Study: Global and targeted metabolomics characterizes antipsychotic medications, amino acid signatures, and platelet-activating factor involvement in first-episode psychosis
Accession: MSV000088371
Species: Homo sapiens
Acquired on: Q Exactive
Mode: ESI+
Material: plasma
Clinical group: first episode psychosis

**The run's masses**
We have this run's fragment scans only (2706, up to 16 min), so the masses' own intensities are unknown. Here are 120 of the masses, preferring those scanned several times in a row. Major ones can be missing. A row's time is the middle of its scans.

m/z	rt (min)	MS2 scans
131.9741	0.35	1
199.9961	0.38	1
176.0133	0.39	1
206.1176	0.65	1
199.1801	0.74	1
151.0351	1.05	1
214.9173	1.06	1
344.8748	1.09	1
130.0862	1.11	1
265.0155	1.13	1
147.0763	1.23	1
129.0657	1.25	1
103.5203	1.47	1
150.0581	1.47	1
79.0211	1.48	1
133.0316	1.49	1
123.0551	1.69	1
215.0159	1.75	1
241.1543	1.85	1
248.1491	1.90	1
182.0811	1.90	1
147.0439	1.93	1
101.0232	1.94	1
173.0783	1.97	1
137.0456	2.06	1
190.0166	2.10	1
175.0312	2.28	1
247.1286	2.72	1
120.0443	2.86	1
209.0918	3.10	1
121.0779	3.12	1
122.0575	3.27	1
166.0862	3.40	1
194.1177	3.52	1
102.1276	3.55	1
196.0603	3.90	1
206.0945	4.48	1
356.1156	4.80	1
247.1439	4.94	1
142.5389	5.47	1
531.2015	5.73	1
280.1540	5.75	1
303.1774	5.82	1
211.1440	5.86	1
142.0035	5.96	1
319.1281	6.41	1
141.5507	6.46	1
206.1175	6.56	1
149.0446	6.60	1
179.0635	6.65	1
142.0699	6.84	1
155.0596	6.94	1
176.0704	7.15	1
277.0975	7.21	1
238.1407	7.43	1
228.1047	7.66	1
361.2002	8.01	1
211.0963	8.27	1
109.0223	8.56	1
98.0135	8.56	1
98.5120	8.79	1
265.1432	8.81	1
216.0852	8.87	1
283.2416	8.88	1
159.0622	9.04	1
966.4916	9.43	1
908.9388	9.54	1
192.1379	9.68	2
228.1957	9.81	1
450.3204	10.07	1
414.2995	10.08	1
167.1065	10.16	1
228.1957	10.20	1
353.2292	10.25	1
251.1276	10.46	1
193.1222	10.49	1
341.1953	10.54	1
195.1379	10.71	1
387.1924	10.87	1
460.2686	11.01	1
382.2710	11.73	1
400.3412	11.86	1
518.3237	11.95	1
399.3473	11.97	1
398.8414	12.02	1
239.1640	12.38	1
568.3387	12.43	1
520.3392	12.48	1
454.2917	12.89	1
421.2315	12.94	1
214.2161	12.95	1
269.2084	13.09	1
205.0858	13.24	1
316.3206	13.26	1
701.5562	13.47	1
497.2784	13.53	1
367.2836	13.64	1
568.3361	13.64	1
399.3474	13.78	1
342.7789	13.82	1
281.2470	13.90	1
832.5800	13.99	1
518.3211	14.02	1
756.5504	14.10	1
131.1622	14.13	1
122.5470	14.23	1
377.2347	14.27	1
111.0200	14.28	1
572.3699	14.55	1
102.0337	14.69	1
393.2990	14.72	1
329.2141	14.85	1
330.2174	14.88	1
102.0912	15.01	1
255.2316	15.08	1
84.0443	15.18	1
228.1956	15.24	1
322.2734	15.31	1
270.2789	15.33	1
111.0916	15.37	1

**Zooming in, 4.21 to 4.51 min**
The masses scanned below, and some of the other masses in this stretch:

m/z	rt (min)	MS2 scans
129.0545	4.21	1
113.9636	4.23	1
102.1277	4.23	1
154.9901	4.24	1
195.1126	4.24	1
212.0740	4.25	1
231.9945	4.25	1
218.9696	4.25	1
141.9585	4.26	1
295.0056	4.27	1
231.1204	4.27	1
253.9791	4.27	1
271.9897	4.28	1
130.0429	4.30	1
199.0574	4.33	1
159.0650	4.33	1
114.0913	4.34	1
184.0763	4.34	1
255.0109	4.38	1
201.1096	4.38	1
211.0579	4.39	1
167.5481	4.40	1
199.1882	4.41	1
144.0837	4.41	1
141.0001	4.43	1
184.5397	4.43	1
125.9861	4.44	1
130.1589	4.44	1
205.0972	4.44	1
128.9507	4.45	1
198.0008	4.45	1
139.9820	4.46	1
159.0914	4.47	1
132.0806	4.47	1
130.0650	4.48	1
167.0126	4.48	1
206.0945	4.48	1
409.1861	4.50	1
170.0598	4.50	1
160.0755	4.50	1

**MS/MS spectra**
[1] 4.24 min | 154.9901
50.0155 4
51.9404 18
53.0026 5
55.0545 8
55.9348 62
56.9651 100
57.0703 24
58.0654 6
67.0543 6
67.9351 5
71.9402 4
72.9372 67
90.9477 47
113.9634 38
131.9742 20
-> Likely inorganic or metal-containing ion.

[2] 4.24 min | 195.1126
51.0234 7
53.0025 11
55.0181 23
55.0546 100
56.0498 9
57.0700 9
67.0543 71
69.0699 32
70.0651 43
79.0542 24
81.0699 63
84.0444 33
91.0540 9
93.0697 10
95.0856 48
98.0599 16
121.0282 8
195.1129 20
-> Ion formula C10H15N2O2+; adduct and structure open.
Structure candidates for C10H14N2O2 [M+H]+, most likely first: 1,8-diisocyanatooct-1-ene, O=C=NC=CCCCCCCN=C=O (7%); 1,3-bis(isocyanatomethyl)cyclohexane, O=C=NCC1CCCC(CN=C=O)C1 (5%); none of these (88%)
Fragment ions: m/z 51.0234 C4H3+; m/z 53.0025 C3HO+; m/z 55.0181 C3H3O+; m/z 55.0546 C4H7+; m/z 56.0498 C3H6N+; m/z 57.0700 C4H9+; m/z 67.0543 C5H7+; m/z 69.0699 C5H9+; m/z 70.0651 C4H8N+; m/z 79.0542 C6H7+; m/z 81.0699 C6H9+; m/z 84.0444 C4H6NO+; m/z 91.0540 C7H7+; m/z 93.0697 C7H9+; m/z 95.0856 C7H11+; m/z 98.0599 C5H8NO+ loss of C5H7NO; m/z 121.0282 C7H5O2+ loss of C3H10N2; m/z 195.1129 C10H15N2O2+ (precursor)

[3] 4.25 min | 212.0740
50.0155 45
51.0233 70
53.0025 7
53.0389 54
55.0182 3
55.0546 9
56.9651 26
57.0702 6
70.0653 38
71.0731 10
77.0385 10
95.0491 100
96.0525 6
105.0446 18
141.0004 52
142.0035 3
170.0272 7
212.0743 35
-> Tentative composition C10H14NO2S+.
Structure candidates for C10H13NO2S [M+H]+, most likely first: 1-(benzenesulfonyl)pyrrolidine, O=S(=O)(c1ccccc1)N1CCCC1 (44%); none of these (56%)
Fragment ions: m/z 50.0155 C4H2+•; m/z 51.0233 C4H3+; m/z 53.0025 C3HO+; m/z 53.0389 C4H5+; m/z 55.0546 C4H7+; m/z 57.0702 C4H9+; m/z 70.0653 C4H8N+; m/z 77.0385 C6H5+; m/z 95.0491 C6H7O+; m/z 141.0004 C6H5O2S+ loss of C4H9N; m/z 170.0272 C7H8NO2S+ loss of C3H6; m/z 212.0743 C10H14NO2S+ (precursor)

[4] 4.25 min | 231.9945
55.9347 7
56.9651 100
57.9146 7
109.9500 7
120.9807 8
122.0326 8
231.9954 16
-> Likely inorganic or metal-containing ion. This scan alone may not settle the call.

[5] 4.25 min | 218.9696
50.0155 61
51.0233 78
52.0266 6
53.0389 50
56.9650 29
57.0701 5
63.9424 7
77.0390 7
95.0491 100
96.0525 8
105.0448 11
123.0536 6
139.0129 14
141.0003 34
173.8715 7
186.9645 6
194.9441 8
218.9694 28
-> Losses from the precursor: SO3 to 139.0129. Fragments with one fitting formula: 51.0233 C4H3+. Ranked ion formulas (unconfirmed): C8H8ClOS2+ 0.41. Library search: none.

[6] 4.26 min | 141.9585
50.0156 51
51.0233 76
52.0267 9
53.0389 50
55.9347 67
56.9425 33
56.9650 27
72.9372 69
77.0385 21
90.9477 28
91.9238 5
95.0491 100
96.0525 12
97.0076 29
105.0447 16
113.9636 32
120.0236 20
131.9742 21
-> Likely iron adduct ion: FeC3H4NO2+.

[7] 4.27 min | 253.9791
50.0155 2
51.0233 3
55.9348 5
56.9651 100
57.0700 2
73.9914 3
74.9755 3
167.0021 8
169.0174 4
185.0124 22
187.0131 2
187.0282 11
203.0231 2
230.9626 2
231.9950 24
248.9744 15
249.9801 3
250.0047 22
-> Likely calcium adduct ion: CaC8H8NO4S+.

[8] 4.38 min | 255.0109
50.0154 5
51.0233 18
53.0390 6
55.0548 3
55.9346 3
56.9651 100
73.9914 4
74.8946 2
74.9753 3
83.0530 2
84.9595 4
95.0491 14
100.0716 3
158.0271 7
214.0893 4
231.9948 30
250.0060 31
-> Fragments with one fitting formula: 53.0390 C4H5+, 51.0233 C4H3+. No confident formula. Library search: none.

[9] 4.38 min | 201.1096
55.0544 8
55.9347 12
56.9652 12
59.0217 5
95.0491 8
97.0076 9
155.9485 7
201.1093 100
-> Likely inorganic or metal-containing ion. This scan alone may not settle the call.

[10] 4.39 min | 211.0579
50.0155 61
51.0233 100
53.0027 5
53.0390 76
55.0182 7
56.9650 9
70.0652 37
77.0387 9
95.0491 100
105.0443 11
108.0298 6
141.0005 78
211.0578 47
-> Fragments with one fitting formula: 105.0443 C6H5N2+, 95.0491 C6H7O+, 55.0182 C3H3O+, 53.0390 C4H5+, 51.0233 C4H3+. No confident formula. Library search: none.

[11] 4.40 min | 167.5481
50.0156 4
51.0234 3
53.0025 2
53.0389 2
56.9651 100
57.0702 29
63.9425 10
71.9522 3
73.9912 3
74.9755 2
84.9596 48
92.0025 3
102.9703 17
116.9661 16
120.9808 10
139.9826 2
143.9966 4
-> Likely inorganic or metal-containing ion.

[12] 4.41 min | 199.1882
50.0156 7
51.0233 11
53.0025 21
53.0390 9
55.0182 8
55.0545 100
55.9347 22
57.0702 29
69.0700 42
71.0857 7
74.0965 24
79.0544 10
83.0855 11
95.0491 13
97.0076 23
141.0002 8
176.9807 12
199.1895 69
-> Fragments with one fitting formula: 74.0965 C4H12N+. No confident formula. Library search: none.

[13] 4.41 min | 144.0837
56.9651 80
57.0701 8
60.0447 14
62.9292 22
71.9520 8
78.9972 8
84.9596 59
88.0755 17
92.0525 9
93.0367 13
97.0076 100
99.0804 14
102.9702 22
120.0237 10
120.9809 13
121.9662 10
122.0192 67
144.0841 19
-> Fragments with one fitting formula: 57.0701 C4H9+. No confident formula. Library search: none.

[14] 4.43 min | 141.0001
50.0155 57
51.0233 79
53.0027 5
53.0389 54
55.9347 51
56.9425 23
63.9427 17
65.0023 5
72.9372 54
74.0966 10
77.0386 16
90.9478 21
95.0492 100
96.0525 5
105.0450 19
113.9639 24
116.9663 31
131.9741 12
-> Ion formula C6H5O2S+; adduct and structure open. May be an in-source fragment. Much of the strong signal is not assigned to this ion.

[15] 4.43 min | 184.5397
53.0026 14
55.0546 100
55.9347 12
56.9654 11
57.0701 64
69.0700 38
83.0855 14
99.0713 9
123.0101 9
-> No confident formula. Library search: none.

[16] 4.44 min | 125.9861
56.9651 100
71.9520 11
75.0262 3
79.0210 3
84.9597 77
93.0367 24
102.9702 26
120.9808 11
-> Likely inorganic or metal-containing ion.

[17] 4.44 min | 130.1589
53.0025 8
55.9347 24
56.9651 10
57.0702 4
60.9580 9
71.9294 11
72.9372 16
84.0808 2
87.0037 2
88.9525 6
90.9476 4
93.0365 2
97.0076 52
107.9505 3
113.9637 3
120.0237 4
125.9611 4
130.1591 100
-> Tentative composition C8H20N+. The call may need more than this one scan. Much of the strong signal is not assigned to this ion.

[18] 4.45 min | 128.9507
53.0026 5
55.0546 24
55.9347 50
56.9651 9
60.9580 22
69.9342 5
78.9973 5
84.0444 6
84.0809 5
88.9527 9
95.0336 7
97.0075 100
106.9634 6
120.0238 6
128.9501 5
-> Likely iron adduct ion: FeC2H3NO2+.

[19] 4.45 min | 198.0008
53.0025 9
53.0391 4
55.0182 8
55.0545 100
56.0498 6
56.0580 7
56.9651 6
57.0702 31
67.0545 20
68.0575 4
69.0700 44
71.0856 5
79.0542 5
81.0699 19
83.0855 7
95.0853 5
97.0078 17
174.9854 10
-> No confident formula. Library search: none.

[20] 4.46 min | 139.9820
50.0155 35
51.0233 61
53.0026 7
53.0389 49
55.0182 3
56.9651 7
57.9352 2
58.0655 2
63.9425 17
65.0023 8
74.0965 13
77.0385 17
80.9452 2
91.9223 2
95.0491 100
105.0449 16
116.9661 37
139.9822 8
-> No confident formula. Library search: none.

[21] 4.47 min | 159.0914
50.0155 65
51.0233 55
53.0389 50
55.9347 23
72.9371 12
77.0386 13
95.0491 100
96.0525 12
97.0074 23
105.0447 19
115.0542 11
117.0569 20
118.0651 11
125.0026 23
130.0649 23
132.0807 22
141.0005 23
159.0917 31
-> Ion formula C10H11N2+; adduct and structure open. Another ion of the same compound would help confirm this.
Fragment ions: m/z 50.0155 C4H2+•; m/z 51.0233 C4H3+; m/z 53.0389 C4H5+; m/z 77.0386 C6H5+ loss of C4H6N2; m/z 105.0447 C6H5N2+ loss of C4H6; m/z 115.0542 C9H7+ loss of CH4N2; m/z 117.0569 C8H7N+•; m/z 118.0651 C8H8N+ loss of C2H3N; m/z 130.0649 C9H8N+ loss of CH3N; m/z 132.0807 C9H10N+ loss of HCN; m/z 159.0917 C10H11N2+ (precursor)

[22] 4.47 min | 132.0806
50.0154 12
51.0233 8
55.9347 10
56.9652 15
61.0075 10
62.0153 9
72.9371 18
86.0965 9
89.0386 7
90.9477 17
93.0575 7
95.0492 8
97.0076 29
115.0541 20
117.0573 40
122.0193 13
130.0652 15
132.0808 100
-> Ion formula C9H10N+; adduct and structure open.

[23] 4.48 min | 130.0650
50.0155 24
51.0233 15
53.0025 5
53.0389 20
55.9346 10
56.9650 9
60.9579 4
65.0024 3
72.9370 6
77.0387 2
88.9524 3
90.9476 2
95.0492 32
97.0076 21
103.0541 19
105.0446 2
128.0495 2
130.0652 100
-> Ion formula C9H8N+; adduct and structure open.

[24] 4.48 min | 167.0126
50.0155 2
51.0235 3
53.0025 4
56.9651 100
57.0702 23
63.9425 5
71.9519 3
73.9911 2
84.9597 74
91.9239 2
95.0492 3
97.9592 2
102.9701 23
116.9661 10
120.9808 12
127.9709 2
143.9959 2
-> Likely inorganic or metal-containing ion.

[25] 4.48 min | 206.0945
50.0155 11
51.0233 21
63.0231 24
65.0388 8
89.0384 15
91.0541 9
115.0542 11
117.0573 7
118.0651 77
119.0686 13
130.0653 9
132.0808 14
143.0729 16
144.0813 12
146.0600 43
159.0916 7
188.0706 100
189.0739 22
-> Fragments with one fitting formula: 144.0813 C10H10N+, 132.0808 C9H10N+, 130.0653 C9H8N+, 118.0651 C8H8N+, 115.0542 C9H7+, 91.0541 C7H7+, 89.0384 C7H5+, 65.0388 C5H5+, 63.0231 C5H3+, 51.0233 C4H3+. No confident formula. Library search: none.

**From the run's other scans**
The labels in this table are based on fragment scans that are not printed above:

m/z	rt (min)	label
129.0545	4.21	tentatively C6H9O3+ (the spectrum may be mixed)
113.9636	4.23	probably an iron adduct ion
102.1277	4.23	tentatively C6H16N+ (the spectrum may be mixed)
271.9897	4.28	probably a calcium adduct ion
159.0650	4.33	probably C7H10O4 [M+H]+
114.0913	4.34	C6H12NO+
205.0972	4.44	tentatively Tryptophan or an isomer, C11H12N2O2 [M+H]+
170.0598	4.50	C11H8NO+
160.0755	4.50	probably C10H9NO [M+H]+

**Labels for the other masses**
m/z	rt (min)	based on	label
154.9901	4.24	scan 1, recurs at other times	probably an inorganic or metal-containing ion (perhaps background, or a peak's tail)
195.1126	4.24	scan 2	C10H15N2O2+
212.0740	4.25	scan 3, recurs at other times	tentatively C10H14NO2S+ (perhaps background, or a peak's tail)
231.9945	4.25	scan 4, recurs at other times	probably an inorganic or metal-containing ion (perhaps background, or a peak's tail)
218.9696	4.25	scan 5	unlabelled
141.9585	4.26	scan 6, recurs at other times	probably an iron adduct ion (perhaps background, or a peak's tail)
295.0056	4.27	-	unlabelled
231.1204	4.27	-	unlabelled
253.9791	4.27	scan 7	probably a calcium adduct ion
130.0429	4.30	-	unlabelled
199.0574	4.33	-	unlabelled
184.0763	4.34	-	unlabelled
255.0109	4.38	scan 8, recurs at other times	unlabelled (perhaps background, or a peak's tail)
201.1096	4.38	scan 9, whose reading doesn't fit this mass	unlabelled
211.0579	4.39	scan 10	unlabelled
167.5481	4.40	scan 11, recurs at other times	probably an inorganic or metal-containing ion (perhaps background, or a peak's tail)
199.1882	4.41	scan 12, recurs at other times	unlabelled (perhaps background, or a peak's tail)
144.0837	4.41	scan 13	unlabelled
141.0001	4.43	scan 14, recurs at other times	probably C6H5O2S+ (the spectrum may be mixed) (perhaps background, or a peak's tail)
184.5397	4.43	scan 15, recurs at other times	unlabelled (perhaps background, or a peak's tail)
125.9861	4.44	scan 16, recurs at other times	probably an inorganic or metal-containing ion (perhaps background, or a peak's tail)
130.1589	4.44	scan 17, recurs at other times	tentatively C8H20N+ (the spectrum may be mixed) (perhaps background, or a peak's tail)
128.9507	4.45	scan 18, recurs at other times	probably an iron adduct ion (perhaps background, or a peak's tail)
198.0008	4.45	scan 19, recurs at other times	unlabelled (perhaps background, or a peak's tail)
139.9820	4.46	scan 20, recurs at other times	unlabelled (perhaps background, or a peak's tail)
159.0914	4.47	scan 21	probably C10H11N2+
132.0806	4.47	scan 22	probably C9H10N+
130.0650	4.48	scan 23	probably C9H8N+
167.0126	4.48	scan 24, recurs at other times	probably an inorganic or metal-containing ion (perhaps background, or a peak's tail)
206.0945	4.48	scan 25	unlabelled
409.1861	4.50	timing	probably [2M+H]+ of the molecule that gives 205.0972 (tentatively Tryptophan or an isomer)

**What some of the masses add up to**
- At 4.44 min, 2 masses probably come from one molecule, tentatively Tryptophan or an isomer (C11H12N2O2): 205.0972 [M+H]+ and 409.1861 [2M+H]+.